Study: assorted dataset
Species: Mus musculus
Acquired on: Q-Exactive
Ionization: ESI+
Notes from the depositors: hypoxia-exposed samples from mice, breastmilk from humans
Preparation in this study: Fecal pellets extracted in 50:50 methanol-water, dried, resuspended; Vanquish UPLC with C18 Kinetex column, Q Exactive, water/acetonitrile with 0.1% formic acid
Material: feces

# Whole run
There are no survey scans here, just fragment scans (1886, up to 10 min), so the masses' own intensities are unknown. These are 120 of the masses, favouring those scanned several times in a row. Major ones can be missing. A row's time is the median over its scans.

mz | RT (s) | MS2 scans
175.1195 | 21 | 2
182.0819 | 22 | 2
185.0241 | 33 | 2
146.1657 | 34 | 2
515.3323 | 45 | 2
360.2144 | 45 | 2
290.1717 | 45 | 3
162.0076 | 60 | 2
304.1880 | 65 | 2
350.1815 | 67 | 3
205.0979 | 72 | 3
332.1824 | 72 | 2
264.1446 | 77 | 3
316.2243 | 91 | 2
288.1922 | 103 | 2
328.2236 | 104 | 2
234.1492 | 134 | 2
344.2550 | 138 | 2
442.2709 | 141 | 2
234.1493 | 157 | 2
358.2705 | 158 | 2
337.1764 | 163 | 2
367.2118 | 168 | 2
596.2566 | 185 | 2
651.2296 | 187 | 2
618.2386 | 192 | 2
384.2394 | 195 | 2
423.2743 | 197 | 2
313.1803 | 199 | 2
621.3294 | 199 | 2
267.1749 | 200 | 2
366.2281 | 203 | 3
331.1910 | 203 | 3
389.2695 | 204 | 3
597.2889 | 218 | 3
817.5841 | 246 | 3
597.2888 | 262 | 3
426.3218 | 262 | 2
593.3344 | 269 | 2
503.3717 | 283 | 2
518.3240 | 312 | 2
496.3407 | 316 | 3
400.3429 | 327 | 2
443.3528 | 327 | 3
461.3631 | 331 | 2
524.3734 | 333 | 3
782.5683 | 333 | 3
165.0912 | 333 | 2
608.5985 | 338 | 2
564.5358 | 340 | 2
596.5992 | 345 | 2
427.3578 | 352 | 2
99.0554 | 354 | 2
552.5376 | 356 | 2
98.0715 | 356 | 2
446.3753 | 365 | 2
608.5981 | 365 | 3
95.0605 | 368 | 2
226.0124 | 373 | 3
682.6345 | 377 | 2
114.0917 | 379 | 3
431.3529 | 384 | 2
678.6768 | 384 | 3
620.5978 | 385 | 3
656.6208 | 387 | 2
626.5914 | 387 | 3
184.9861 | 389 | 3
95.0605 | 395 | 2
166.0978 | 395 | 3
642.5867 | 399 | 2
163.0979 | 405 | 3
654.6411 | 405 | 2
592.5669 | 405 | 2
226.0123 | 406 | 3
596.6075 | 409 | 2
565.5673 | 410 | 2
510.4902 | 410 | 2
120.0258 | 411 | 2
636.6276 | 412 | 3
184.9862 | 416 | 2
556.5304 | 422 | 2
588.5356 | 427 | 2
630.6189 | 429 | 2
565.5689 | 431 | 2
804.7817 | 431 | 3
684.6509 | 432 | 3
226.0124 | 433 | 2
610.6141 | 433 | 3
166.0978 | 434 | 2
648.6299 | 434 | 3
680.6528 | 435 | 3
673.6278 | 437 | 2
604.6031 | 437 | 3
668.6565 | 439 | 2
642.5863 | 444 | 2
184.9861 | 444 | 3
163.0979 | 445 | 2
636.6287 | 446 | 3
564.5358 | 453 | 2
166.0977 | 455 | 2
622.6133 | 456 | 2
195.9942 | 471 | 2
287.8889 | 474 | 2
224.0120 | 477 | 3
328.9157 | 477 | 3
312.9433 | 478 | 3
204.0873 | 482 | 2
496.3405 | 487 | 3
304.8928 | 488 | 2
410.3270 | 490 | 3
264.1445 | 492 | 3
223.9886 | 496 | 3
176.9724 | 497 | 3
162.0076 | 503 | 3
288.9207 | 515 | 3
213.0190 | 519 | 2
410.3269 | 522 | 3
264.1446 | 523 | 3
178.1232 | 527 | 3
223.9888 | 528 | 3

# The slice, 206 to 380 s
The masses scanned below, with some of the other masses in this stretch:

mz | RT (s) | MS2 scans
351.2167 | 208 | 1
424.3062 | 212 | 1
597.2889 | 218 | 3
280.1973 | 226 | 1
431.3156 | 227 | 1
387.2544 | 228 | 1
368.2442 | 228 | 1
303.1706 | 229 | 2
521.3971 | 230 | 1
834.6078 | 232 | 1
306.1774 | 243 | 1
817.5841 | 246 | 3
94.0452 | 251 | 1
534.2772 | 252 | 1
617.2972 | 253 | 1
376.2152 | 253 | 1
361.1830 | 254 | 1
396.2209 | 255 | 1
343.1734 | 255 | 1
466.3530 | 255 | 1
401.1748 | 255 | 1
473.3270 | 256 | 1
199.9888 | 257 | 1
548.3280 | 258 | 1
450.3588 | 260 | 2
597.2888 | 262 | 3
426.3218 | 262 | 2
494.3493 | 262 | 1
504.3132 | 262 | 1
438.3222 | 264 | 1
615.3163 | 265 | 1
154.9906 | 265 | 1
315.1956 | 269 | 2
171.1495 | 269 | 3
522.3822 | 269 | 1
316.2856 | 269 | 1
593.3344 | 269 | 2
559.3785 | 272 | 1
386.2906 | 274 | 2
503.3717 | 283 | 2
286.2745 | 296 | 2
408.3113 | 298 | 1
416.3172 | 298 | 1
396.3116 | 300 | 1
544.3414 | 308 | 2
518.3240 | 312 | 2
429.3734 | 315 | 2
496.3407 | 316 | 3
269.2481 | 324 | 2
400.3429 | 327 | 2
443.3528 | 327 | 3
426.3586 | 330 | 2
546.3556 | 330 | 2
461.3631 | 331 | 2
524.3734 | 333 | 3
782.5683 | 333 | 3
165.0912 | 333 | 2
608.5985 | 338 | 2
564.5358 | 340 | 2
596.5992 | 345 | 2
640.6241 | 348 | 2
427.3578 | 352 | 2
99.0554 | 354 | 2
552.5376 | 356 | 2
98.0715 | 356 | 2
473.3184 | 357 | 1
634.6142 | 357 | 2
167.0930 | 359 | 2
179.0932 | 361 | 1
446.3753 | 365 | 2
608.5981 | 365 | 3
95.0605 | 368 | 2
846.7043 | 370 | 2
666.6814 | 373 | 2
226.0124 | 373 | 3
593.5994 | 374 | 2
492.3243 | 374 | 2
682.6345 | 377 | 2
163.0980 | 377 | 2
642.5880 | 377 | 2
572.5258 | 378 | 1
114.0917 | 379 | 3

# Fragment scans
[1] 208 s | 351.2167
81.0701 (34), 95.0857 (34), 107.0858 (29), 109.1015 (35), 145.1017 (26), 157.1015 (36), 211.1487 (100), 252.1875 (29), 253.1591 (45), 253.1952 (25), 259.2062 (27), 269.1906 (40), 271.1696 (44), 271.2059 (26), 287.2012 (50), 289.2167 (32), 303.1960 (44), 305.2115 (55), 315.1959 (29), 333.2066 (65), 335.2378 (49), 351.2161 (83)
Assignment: C20H31O5+; most likely C20H30O5 as [M+H]+. No structure assigned.
Candidates for C20H30O5 [M+H]+, with the chance of each: 0.22 CC1C2=CC(=O)OC2(O)CC2C1C(O)CC1C(C)(CO)CCCC21C; 0.78 something else
Peaks: 81.0701: C6H9+; 95.0857: C7H11+; 107.0858: C8H11+; 109.1015: C8H13+; 145.1017: C11H13+; 157.1015: C12H13+ (C8H18O5 lost); 252.1875: C19H24+•; 253.1591: C18H21O+; 253.1952: C19H25+; 259.2062: C18H27O+ (C2H4O4 lost); 269.1906: C19H25O+; 271.1696: C18H23O2+; 271.2059: C19H27O+ (CH4O4 lost); 287.2012: C19H27O2+ (CH2O2 + H2O lost); 289.2167: C19H29O2+ (CH2O3 lost); 303.1960: C19H27O3+ (CH4O2 lost); 305.2115: C19H29O3+ (CH2O2 lost); 315.1959: C20H27O3+ (2 H2O lost); 333.2066: C20H29O4+ (H2O lost); 351.2161: C20H31O5+ precursor

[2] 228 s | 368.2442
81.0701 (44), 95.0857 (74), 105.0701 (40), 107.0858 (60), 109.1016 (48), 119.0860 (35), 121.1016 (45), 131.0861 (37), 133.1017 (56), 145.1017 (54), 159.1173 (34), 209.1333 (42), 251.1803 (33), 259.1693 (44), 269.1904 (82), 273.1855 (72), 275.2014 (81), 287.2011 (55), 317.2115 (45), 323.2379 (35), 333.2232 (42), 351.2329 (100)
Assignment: C20H34NO5+; most likely C20H30O5 as [M+NH4]+. No structure assigned.
Peaks: 81.0701: C6H9+; 95.0857: C7H11+; 105.0701: C8H9+; 107.0858: C8H11+; 109.1016: C8H13+; 119.0860: C9H11+; 121.1016: C9H13+; 131.0861: C10H11+; 133.1017: C10H13+; 145.1017: C11H13+; 159.1173: C12H15+; 251.1803: C19H23+; 259.1693: C17H23O2+; 269.1904: C19H25O+; 273.1855: C18H25O2+; 275.2014: C18H27O2+ (C2H7NO3 lost); 287.2011: C19H27O2+

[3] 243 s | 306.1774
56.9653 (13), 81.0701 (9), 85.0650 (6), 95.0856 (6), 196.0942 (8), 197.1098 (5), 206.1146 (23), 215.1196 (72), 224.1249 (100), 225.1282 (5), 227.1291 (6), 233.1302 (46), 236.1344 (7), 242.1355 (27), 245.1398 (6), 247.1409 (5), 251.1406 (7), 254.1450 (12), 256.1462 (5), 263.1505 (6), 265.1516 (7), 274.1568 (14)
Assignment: By mass alone: 95.0856 C7H11+, 85.0650 C5H9O+, 81.0701 C6H9+. No confident formula. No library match.

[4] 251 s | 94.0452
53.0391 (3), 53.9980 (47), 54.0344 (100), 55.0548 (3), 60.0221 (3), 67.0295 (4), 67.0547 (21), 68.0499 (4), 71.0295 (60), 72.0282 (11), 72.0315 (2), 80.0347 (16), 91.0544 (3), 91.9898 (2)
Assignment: No confident formula. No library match.

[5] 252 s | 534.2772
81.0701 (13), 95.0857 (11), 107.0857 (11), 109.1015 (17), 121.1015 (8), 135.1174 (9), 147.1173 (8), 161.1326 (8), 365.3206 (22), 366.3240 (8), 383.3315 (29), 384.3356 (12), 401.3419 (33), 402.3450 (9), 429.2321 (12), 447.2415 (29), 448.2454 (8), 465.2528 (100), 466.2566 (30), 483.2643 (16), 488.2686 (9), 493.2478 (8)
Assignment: By mass alone: 161.1326 C12H17+, 147.1173 C11H15+, 135.1174 C10H15+, 121.1015 C9H13+, 109.1015 C8H13+, 107.0857 C8H11+, 95.0857 C7H11+, 81.0701 C6H9+. No confident formula. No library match.

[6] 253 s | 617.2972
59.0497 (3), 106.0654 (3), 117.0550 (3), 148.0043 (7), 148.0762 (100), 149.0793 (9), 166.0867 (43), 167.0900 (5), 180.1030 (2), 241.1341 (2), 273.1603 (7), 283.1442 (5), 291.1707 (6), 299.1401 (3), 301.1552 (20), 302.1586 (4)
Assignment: Ion formula probably C34H41N4O7+. This scan alone may not settle the call.
Peaks: 148.0762: C9H10NO+; 166.0867: C9H12NO2+; 273.1603: C16H21N2O2+; 283.1442: C17H19N2O2+; 291.1707: C16H23N2O3+; 301.1552: C17H21N2O3+

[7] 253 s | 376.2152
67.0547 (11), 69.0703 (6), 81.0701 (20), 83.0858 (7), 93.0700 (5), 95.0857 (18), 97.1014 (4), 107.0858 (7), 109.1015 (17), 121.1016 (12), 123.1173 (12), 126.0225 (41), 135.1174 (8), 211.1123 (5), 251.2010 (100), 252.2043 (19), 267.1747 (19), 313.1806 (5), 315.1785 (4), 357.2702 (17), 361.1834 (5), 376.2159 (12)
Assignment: A weak lead: FA 16:2;O amide of taurine, C18H33NO5S, [M+H]+.
Peaks: 67.0547: C5H7+; 69.0703: C5H9+; 81.0701: C6H9+; 83.0858: C6H11+; 93.0700: C7H9+; 95.0857: C7H11+; 97.1014: C7H13+; 107.0858: C8H11+; 109.1015: C8H13+; 121.1016: C9H13+; 123.1173: C9H15+; 126.0225: C2H8NO3S+; 135.1174: C10H15+; 211.1123: C15H15O+; 251.2010: C16H27O2+ (C2H7NO3S lost); 376.2159: C18H34NO5S+ precursor

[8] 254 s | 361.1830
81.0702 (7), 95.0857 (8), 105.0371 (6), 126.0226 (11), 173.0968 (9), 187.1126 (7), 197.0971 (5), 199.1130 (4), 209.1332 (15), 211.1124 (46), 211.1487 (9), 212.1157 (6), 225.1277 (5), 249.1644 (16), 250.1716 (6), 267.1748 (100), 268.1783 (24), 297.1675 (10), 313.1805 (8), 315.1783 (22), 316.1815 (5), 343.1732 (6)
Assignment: Neutral losses: CH2O2 to 315.1783, CH2O2 + H2O to 297.1675. By mass alone: 95.0857 C7H11+, 81.0702 C6H9+. Ranked ion formulas (unconfirmed): C21H29O3S+ 0.27. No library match.

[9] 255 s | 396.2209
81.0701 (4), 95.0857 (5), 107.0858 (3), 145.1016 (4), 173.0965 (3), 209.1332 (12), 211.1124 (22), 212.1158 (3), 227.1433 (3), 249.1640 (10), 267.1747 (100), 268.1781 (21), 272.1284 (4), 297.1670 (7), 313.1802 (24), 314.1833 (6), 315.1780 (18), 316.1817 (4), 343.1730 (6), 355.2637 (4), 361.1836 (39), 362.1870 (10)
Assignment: C21H34NO4S+; most likely C21H30O4S as [M+NH4]+. No structure assigned.
Peaks: 95.0857: C7H11+; 145.1016: C11H13+; 209.1332: C16H17+; 211.1124: C15H15O+; 249.1640: C19H21+; 267.1747: C19H23O+; 297.1670: C20H25S+; 313.1802: C20H25O3+; 315.1780: C20H27OS+; 343.1730: C21H27O2S+ (2 H2O + NH3 lost); 361.1836: C21H29O3S+ (H2O + NH3 lost)

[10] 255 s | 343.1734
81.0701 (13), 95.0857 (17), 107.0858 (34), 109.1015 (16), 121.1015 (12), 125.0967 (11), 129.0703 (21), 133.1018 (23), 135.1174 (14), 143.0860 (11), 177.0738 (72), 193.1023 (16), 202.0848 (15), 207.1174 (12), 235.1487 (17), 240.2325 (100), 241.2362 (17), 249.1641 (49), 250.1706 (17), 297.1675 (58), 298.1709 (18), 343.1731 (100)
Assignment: Elutes with scan 9, and together they fit one molecule, C21H30O4S, as [M+NH4]+ there and [M+H-2H2O]+ here. So this ion is probably C21H27O2S+.
Peaks: 81.0701: C6H9+; 95.0857: C7H11+; 107.0858: C8H11+; 109.1015: C8H13+; 121.1015: C9H13+; 125.0967: C8H13O+; 129.0703: C10H9+; 133.1018: C10H13+; 135.1174: C10H15+; 143.0860: C11H11+; 177.0738: C11H13S+ (C10H14O2 lost); 193.1023: C15H13+ (C6H14O2S lost); 207.1174: C16H15+ (C5H12O2S lost); 235.1487: C18H19+ (C3H8O2S lost); 249.1641: C19H21+ (C2H6O2S lost); 297.1675: C20H25S+ (CH2O2 lost); 343.1731: C21H27O2S+ precursor

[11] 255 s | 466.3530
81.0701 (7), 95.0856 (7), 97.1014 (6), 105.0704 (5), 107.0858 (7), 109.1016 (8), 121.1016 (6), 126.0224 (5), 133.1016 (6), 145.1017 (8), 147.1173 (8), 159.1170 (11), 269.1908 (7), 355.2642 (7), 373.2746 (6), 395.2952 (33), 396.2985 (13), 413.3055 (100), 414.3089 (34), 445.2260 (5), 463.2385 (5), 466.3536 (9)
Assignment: C27H48NO5+; most likely C27H44O5 as [M+NH4]+. No structure assigned. Likely class: Steroids and steroid derivatives.
Candidates for C27H44O5 [M+NH4]+, with the chance of each: 0.22 7beta,12alpha-Dihydroxy-3-oxo-5beta-cholestan-26-oic acid, CC(CCCC(C)C1CCC2C3C(O)CC4CC(=O)CCC4(C)C3CC(O)C12C)C(=O)O; 0.04 CC(CCC(O)C(C)C(=O)O)C1CCC2C3C(O)C=C4CC(O)CCC4(C)C3CCC12C; 0.04 C=CCC1C(O)C2C(CC(O)C3(C)C(C(C)CCC(=O)O)CCC23)C2(C)CCC(O)CC12; 0.70 something else
Peaks: 81.0701: C6H9+; 95.0856: C7H11+; 97.1014: C7H13+; 105.0704: C8H9+; 107.0858: C8H11+; 109.1016: C8H13+; 121.1016: C9H13+; 133.1016: C10H13+; 145.1017: C11H13+; 147.1173: C11H15+; 159.1170: C12H15+; 355.2642: C24H35O2+; 373.2746: C24H37O3+; 395.2952: C27H39O2+; 413.3055: C27H41O3+ (2 H2O + NH3 lost); 466.3536: C27H48NO5+ precursor

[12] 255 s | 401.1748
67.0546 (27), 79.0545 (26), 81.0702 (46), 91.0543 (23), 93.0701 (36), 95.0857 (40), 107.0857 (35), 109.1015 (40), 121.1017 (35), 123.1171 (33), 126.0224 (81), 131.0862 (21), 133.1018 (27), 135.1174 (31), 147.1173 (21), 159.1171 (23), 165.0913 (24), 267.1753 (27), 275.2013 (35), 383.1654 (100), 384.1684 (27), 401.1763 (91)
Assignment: Comes out with scan 9, and together they fit one molecule, C21H30O4S, as [M+NH4]+ there and [M+Na]+ here. That would make the ion C21H30NaO4S+.
Peaks: 67.0546: C5H7+; 79.0545: C6H7+; 81.0702: C6H9+; 91.0543: C7H7+; 93.0701: C7H9+; 95.0857: C7H11+; 107.0857: C8H11+; 109.1015: C8H13+; 121.1017: C9H13+; 123.1171: C9H15+; 131.0862: C10H11+; 133.1018: C10H13+; 135.1174: C10H15+; 147.1173: C11H15+; 159.1171: C12H15+; 165.0913: C10H13O2+; 275.2013: C18H27O2+ (C3H3NaO2S lost); 383.1654: C21H28NaO3S+ (H2O lost); 401.1763: C21H30NaO4S+ precursor

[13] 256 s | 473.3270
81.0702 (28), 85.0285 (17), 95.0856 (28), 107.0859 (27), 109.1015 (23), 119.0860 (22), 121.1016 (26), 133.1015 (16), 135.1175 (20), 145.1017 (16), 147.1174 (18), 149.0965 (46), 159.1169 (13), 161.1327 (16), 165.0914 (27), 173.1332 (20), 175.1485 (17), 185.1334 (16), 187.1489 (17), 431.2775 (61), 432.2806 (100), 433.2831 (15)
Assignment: C29H45O5+; most likely C29H44O5 as [M+H]+. No structure assigned.
Peaks: 81.0702: C6H9+; 85.0285: C4H5O2+; 95.0856: C7H11+; 107.0859: C8H11+; 109.1015: C8H13+; 119.0860: C9H11+; 121.1016: C9H13+; 133.1015: C10H13+; 135.1175: C10H15+; 145.1017: C11H13+; 147.1174: C11H15+; 149.0965: C10H13O+; 159.1169: C12H15+; 161.1327: C12H17+; 165.0914: C10H13O2+; 173.1332: C13H17+; 175.1485: C13H19+; 185.1334: C14H17+; 187.1489: C14H19+

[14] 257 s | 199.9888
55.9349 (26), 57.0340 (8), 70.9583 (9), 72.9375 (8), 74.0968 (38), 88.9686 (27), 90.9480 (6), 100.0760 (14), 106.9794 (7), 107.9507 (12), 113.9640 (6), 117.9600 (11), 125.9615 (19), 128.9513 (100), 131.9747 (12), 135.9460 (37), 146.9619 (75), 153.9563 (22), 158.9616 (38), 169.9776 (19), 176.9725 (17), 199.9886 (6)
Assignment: Probably not a sample metabolite as such: iron adduct ion, FeC5H8N2O3+.

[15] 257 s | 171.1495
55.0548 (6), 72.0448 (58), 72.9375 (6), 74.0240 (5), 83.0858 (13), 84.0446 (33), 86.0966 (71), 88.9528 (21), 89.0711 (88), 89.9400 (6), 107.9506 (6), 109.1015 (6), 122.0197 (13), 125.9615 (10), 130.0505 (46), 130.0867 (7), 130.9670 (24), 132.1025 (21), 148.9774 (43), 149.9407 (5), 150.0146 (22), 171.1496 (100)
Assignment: C9H19N2O+; most likely C9H18N2O as [M+H]+. No structure assigned. This scan alone may not settle the call.
Peaks: 55.0548: C4H7+ (C5H12N2O lost); 72.0448: C3H6NO+ (C6H13N lost); 83.0858: C6H11+ (C3H8N2O lost); 84.0446: C4H6NO+ (C5H13N lost); 86.0966: C5H12N+ (C4H7NO lost); 89.0711: C3H9N2O+ (C6H10 lost); 109.1015: C8H13+ (CH6N2O lost); 171.1496: C9H19N2O+ precursor

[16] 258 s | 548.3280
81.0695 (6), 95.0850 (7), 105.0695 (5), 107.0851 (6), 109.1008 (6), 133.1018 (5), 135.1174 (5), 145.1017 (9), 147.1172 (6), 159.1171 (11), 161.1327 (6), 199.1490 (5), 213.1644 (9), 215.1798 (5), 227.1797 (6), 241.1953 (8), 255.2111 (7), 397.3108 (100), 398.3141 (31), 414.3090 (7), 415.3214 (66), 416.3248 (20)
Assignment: C27H50NO8S+; most likely C27H46O8S as [M+NH4]+. No structure assigned.

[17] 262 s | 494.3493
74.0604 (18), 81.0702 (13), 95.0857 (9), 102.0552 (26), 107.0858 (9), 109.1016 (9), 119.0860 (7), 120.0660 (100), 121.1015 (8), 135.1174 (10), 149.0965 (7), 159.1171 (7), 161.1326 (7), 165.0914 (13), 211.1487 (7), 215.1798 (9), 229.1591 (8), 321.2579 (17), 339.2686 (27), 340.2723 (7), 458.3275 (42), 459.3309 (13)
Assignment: [M+H]+ of C28H47NO6; probably Thr-UDCA, CC(O)C(NC(=O)CCC(C)C1CCC2C3C(O)CC4CC(O)CCC4(C)C3CCC12C)C(=O)O or a near isomer.
Peaks: 74.0604: C3H8NO+; 81.0702: C6H9+; 95.0857: C7H11+; 102.0552: C4H8NO2+; 107.0858: C8H11+; 109.1016: C8H13+; 119.0860: C9H11+; 120.0660: C4H10NO3+; 121.1015: C9H13+; 135.1174: C10H15+; 149.0965: C10H13O+; 159.1171: C12H15+; 161.1326: C12H17+; 165.0914: C10H13O2+; 211.1487: C16H19+; 215.1798: C16H23+; 229.1591: C16H21O+; 458.3275: C28H44NO4+ (2 H2O lost)

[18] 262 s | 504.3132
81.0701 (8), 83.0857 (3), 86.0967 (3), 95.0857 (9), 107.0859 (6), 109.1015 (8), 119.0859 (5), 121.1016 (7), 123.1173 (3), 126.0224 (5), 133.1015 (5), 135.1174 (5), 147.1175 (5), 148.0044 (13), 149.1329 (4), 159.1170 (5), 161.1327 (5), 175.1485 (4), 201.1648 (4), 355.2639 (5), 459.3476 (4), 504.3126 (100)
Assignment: [M+Na]+ of C27H47NO4S; a weak lead is CSCCNC(=O)CCC(C)C1CCC2C3C(O)CC4CC(O)CCC4(C)C3CC(O)C12C or something close to it. This ion alone may not settle the call.
Peaks: 81.0701: C6H9+; 83.0857: C6H11+; 86.0967: C5H12N+; 95.0857: C7H11+; 107.0859: C8H11+; 109.1015: C8H13+; 119.0859: C9H11+; 121.1016: C9H13+; 123.1173: C9H15+; 126.0224: C2H8NO3S+; 133.1015: C10H13+; 135.1174: C10H15+; 147.1175: C11H15+; 148.0044: C2H7NNaO3S+; 149.1329: C11H17+; 159.1170: C12H15+; 161.1327: C12H17+; 175.1485: C13H19+; 201.1648: C15H21+; 504.3126: C27H47NNaO4S+ precursor

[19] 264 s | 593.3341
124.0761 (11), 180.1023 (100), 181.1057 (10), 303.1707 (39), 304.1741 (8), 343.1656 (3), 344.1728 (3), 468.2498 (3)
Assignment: [M+H]+ of C33H44N4O6; best candidate, uncertain: Urobilinogen, CCC1=C(C)C(Cc2[nH]c(Cc3[nH]c(CC4NC(=O)C(C)=C4CC)c(C)c3CCC(=O)O)c(CCC(=O)O)c2C)NC1=O.
Candidates for C33H44N4O6 [M+H]+, with the chance of each: 0.65 Urobilinogen, CCC1=C(C)C(Cc2[nH]c(Cc3[nH]c(CC4NC(=O)C(C)=C4CC)c(C)c3CCC(=O)O)c(CCC(=O)O)c2C)NC1=O; 0.06 CCC1=C(C)C(Cc2[nH]c(Cc3[nH]c(CC4NC(=O)C(CC)=C4C)c(C)c3CCC(=O)O)c(CCC(=O)O)c2C)NC1=O; 0.29 something else
Peaks: 124.0761: C7H10NO+; 180.1023: C10H14NO2+; 303.1707: C17H23N2O3+

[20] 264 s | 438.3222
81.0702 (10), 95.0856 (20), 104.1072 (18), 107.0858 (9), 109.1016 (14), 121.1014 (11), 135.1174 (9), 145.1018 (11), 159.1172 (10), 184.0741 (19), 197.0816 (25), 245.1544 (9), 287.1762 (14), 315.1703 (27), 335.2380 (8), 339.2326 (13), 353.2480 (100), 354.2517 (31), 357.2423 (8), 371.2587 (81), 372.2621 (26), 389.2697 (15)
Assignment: C25H44NO5+; most likely C25H40O5 as [M+NH4]+. No structure assigned.
Candidates for C25H40O5 [M+NH4]+, with the chance of each: 0.11 COC(=O)CCC(C)C1CCC2C3C(O)CC4CC(O)CCC4(C)C3CC(=O)C12C; 0.89 something else
Peaks: 81.0702: C6H9+; 95.0856: C7H11+; 107.0858: C8H11+; 109.1016: C8H13+; 121.1014: C9H13+; 135.1174: C10H15+; 145.1018: C11H13+; 159.1172: C12H15+; 197.0816: C10H13O4+; 335.2380: C24H31O+; 339.2326: C23H31O2+; 353.2480: C24H33O2+; 357.2423: C23H33O3+; 371.2587: C24H35O3+; 389.2697: C24H37O4+

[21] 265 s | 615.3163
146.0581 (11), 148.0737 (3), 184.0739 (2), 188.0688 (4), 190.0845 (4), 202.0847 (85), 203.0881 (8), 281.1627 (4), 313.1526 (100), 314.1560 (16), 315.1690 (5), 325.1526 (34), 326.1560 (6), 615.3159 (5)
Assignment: Comes out with scan 19, and the two masses fit one molecule, C33H44N4O6, as [M+H]+ there and [M+Na]+ here. [M+Na]+ of C33H44N4O6, probably Urobilinogen, CCC1=C(C)C(Cc2[nH]c(Cc3[nH]c(CC4NC(=O)C(C)=C4CC)c(C)c3CCC(=O)O)c(CCC(=O)O)c2C)NC1=O.
Candidates for C33H44N4O6 [M+Na]+, with the chance of each: 0.73 Urobilinogen, CCC1=C(C)C(Cc2[nH]c(Cc3[nH]c(CC4NC(=O)C(C)=C4CC)c(C)c3CCC(=O)O)c(CCC(=O)O)c2C)NC1=O; 0.08 CCC1=C(C)C(Cc2[nH]c(Cc3[nH]c(CC4NC(=O)C(CC)=C4C)c(C)c3CCC(=O)O)c(CCC(=O)O)c2C)NC1=O; 0.19 something else
Peaks: 146.0581: C7H9NNaO+; 188.0688: C9H11NNaO2+; 190.0845: C9H13NNaO2+; 202.0847: C10H13NNaO2+; 315.1690: C16H24N2NaO3+; 615.3159: C33H44N4NaO6+ precursor

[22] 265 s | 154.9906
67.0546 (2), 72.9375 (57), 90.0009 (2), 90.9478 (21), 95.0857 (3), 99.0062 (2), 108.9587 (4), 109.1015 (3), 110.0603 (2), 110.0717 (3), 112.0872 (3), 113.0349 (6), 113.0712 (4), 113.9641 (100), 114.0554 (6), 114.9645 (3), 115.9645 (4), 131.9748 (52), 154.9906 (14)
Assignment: Reads as inorganic or metal-containing ion.

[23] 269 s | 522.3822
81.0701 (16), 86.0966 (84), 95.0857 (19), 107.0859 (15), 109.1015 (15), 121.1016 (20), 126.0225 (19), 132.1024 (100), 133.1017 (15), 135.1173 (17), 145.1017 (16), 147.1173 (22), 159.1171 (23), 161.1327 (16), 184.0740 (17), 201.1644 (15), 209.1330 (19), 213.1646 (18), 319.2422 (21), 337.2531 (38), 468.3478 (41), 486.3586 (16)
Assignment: C30H52NO6+; most likely C30H51NO6 as [M+H]+. No structure assigned. Likely class: Steroids and steroid derivatives.
Candidates for C30H51NO6 [M+H]+, with the chance of each: 0.20 CC(C)CC(NC(=O)CCC(C)C1CCC2C3C(O)C(O)C4CC(O)CCC4(C)C3CCC12C)C(=O)O (in silico); 0.03 Ile/Leu-gMCA, CCC(C)C(NC(=O)CCC(C)C1CCC2C3C(O)C(O)C4CC(O)CCC4(C)C3CCC12C)C(=O)O (in silico); 0.77 something else
Peaks: 81.0701: C6H9+; 86.0966: C5H12N+; 95.0857: C7H11+; 107.0859: C8H11+; 109.1015: C8H13+; 121.1016: C9H13+; 132.1024: C6H14NO2+; 133.1017: C10H13+; 135.1173: C10H15+; 145.1017: C11H13+; 147.1173: C11H15+; 159.1171: C12H15+; 161.1327: C12H17+; 201.1644: C15H21+; 209.1330: C16H17+; 213.1646: C16H21+; 468.3478: C30H46NO3+ (3 H2O lost); 486.3586: C30H48NO4+ (2 H2O lost)

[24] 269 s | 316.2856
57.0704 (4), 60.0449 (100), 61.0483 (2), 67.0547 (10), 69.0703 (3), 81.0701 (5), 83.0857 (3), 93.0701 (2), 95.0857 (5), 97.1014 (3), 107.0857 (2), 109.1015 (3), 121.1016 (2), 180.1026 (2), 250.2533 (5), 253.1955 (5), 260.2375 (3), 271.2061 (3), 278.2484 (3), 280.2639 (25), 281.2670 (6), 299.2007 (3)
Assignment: C18H38NO3+; most likely C18H37NO3 as [M+H]+. No structure assigned.
Peaks: 60.0449: C2H6NO+; 67.0547: C5H7+; 81.0701: C6H9+; 95.0857: C7H11+; 250.2533: C17H32N+; 280.2639: C18H34NO+ (2 H2O lost)

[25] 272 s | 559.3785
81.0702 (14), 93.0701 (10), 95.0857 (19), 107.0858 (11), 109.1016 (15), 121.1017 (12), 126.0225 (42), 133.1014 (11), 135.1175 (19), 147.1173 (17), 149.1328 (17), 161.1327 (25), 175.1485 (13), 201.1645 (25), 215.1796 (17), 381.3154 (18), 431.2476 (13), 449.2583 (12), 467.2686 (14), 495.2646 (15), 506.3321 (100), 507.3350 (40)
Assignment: C29H55N2O6S+; most likely C29H51NO6S as [M+NH4]+. No structure assigned.
Candidates for C29H51NO6S [M+NH4]+, with the chance of each: 0.43 3alpha,7alpha-dihydroxy-5beta-cholestan-26-oyl taurine, CC(CCCC(C)C1CCC2C3C(O)CC4CC(O)CCC4(C)C3CCC12C)C(=O)NCCS(=O)(=O)O; 0.57 something else
Peaks: 81.0702: C6H9+; 93.0701: C7H9+; 95.0857: C7H11+; 107.0858: C8H11+; 109.1016: C8H13+; 121.1017: C9H13+; 126.0225: C2H8NO3S+; 133.1014: C10H13+; 135.1175: C10H15+; 147.1173: C11H15+; 149.1328: C11H17+; 161.1327: C12H17+; 175.1485: C13H19+; 201.1645: C15H21+; 215.1796: C16H23+; 381.3154: C27H41O+; 431.2476: C22H39O6S+ (C7H16N2 lost); 506.3321: C29H48NO4S+ (2 H2O + NH3 lost)

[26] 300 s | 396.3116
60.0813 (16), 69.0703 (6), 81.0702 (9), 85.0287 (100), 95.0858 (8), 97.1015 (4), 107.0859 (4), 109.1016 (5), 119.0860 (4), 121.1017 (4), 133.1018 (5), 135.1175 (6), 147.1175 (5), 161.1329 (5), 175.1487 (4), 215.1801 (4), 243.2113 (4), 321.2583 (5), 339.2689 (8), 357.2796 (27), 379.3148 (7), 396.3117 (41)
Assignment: Ion formula C23H42NO4+; adduct and structure open. Likely class: Fatty Acyls.
Peaks: 60.0813: C3H10N+; 69.0703: C5H9+; 81.0702: C6H9+; 85.0287: C4H5O2+; 95.0858: C7H11+; 97.1015: C7H13+; 107.0859: C8H11+; 109.1016: C8H13+; 119.0860: C9H11+; 121.1017: C9H13+; 133.1018: C10H13+; 135.1175: C10H15+; 147.1175: C11H15+; 161.1329: C12H17+; 175.1487: C13H19+; 215.1801: C16H23+; 396.3117: C23H42NO4+ precursor

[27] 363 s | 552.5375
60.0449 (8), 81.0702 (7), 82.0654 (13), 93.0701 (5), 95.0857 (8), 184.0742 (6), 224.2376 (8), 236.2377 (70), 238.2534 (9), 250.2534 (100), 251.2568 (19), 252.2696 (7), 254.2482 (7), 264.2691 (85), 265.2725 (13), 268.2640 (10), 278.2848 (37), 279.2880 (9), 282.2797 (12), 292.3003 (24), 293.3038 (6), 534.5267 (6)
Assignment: Fragments are those of a ceramide. Mass fits Cer 35:1;O2, C35H69NO3, as [M+H]+.
Peaks: 60.0449: C2H6NO+; 81.0702: C6H9+; 82.0654: C5H8N+; 93.0701: C7H9+; 95.0857: C7H11+; 224.2376: C15H30N+; 236.2377: C16H30N+; 238.2534: C16H32N+; 250.2534: C17H32N+; 252.2696: C17H34N+; 254.2482: C16H32NO+; 264.2691: C18H34N+; 268.2640: C17H34NO+; 278.2848: C19H36N+; 282.2797: C18H36NO+; 292.3003: C20H38N+; 534.5267: C35H68NO2+ (H2O lost)

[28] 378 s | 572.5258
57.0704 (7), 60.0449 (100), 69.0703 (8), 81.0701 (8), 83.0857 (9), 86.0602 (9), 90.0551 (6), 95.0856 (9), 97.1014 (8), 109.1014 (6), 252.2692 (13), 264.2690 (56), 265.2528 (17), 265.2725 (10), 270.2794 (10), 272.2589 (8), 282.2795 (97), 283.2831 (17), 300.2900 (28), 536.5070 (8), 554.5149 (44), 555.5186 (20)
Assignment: C34H70NO5+; most likely C34H69NO5 as [M+H]+. No structure assigned.
Peaks: 57.0704: C4H9+; 60.0449: C2H6NO+; 69.0703: C5H9+; 81.0701: C6H9+; 83.0857: C6H11+; 86.0602: C4H8NO+; 90.0551: C3H8NO2+; 95.0856: C7H11+; 97.1014: C7H13+; 109.1014: C8H13+; 252.2692: C17H34N+; 264.2690: C18H34N+; 265.2528: C18H33O+; 270.2794: C17H36NO+; 272.2589: C16H34NO2+; 282.2795: C18H36NO+; 300.2900: C18H38NO2+; 536.5070: C34H66NO3+ (2 H2O lost); 554.5149: C34H68NO4+ (H2O lost)

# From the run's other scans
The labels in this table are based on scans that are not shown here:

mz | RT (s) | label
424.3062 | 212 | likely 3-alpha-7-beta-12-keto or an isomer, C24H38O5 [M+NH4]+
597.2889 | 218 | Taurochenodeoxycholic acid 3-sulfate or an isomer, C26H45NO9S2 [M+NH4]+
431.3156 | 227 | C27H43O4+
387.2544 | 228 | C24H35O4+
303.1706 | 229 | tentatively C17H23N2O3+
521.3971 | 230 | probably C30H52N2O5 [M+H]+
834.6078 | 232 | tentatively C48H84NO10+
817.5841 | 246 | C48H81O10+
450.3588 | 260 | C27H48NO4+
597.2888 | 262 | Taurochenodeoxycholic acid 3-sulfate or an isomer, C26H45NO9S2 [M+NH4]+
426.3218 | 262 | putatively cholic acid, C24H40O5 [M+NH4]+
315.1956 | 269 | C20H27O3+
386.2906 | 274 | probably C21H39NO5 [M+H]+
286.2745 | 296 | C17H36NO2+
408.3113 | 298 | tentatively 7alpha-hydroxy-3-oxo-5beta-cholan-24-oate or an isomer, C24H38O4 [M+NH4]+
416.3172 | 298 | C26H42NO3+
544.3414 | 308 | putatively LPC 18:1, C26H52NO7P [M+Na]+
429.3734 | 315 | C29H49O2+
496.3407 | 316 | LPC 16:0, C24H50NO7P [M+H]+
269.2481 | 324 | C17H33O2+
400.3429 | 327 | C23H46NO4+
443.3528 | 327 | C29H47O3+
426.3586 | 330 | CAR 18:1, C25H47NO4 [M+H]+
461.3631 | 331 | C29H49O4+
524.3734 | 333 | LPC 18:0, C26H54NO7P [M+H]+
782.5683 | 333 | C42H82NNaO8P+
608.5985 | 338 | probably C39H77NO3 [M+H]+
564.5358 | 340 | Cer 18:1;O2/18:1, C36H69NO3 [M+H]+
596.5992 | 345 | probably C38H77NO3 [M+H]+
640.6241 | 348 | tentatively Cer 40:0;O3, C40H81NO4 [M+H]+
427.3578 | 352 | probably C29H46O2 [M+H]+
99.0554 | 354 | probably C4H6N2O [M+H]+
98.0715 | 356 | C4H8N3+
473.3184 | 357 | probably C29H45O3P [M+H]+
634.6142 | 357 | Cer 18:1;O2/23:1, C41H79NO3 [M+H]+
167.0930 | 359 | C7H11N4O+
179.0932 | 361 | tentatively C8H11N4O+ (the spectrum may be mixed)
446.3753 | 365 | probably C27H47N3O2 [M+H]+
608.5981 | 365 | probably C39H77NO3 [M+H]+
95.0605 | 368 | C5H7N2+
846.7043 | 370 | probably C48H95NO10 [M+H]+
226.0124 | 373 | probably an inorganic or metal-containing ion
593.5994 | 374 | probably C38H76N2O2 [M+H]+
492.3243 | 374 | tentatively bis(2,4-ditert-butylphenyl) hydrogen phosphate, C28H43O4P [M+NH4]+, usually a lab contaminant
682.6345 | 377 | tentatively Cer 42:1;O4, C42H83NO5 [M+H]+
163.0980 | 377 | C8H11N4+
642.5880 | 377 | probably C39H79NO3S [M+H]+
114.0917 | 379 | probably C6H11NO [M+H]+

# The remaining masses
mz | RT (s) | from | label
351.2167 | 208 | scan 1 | probably C20H30O5 [M+H]+
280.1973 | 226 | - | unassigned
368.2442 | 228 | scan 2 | probably C20H30O5 [M+NH4]+
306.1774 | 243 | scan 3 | unassigned
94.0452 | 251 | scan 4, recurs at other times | unassigned (perhaps background, or a peak's tail)
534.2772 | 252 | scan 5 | unassigned
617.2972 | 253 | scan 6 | tentatively C34H41N4O7+
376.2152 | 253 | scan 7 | tentatively FA 16:2;O amide of taurine, C18H33NO5S [M+H]+
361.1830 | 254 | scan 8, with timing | probably [M+H-H2O]+ of the molecule that gives 396.2209 (C21H30O4S)
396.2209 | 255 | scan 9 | probably C21H30O4S [M+NH4]+
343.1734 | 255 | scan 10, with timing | probably [M+H-2H2O]+ of the molecule that gives 396.2209 (C21H30O4S)
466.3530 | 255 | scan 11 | probably C27H44O5 [M+NH4]+
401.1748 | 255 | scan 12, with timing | probably [M+Na]+ of the molecule that gives 396.2209 (C21H30O4S)
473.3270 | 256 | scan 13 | probably C29H44O5 [M+H]+
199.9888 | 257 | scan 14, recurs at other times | probably an iron adduct ion (perhaps background, or a peak's tail)
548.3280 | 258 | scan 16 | probably C27H46O8S [M+NH4]+
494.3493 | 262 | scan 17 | likely Thr-UDCA or an isomer, C28H47NO6 [M+H]+
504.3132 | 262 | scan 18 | tentatively CSCCNC(=O)CCC(C)C1CCC2C3C(O)CC4CC(O)CCC4(C)C3CC(O)C12C or an isomer, C27H47NO4S [M+Na]+
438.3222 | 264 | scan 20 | probably C25H40O5 [M+NH4]+
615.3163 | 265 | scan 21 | likely Urobilinogen, C33H44N4O6 [M+Na]+
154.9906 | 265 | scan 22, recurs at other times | probably an inorganic or metal-containing ion (perhaps background, or a peak's tail)
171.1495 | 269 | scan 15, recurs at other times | probably C9H18N2O [M+H]+ (perhaps background, or a peak's tail)
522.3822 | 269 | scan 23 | probably C30H51NO6 [M+H]+
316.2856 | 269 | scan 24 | probably C18H37NO3 [M+H]+
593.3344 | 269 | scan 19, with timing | probably [M+H]+ of the molecule that gives 615.3163 (likely Urobilinogen)
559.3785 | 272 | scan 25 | probably C29H51NO6S [M+NH4]+
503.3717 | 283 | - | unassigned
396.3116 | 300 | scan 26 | C23H42NO4+
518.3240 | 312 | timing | probably [M+Na]+ of the molecule that gives 496.3407 (LPC 16:0)
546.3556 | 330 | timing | probably [M+Na]+ of the molecule that gives 524.3734 (LPC 18:0)
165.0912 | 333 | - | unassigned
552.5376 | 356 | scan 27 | Cer 35:1;O2, C35H69NO3 [M+H]+
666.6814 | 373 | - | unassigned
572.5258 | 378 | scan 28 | probably C34H69NO5 [M+H]+

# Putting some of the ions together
- At 255 s, 4 masses probably come from one molecule, C21H30O4S: 396.2209 [M+NH4]+, 401.1748 [M+Na]+, 361.1830 [M+H-H2O]+ and 343.1734 [M+H-2H2O]+.
- At 265 s, 2 masses probably come from one molecule, likely Urobilinogen (C33H44N4O6): 615.3163 [M+Na]+ and 593.3344 [M+H]+.
- At 316 s, 2 masses probably come from one molecule, LPC 16:0 (C24H50NO7P): 496.3407 [M+H]+ and 518.3240 [M+Na]+.
- At 333 s, 2 masses probably come from one molecule, LPC 18:0 (C26H54NO7P): 524.3734 [M+H]+ and 546.3556 [M+Na]+.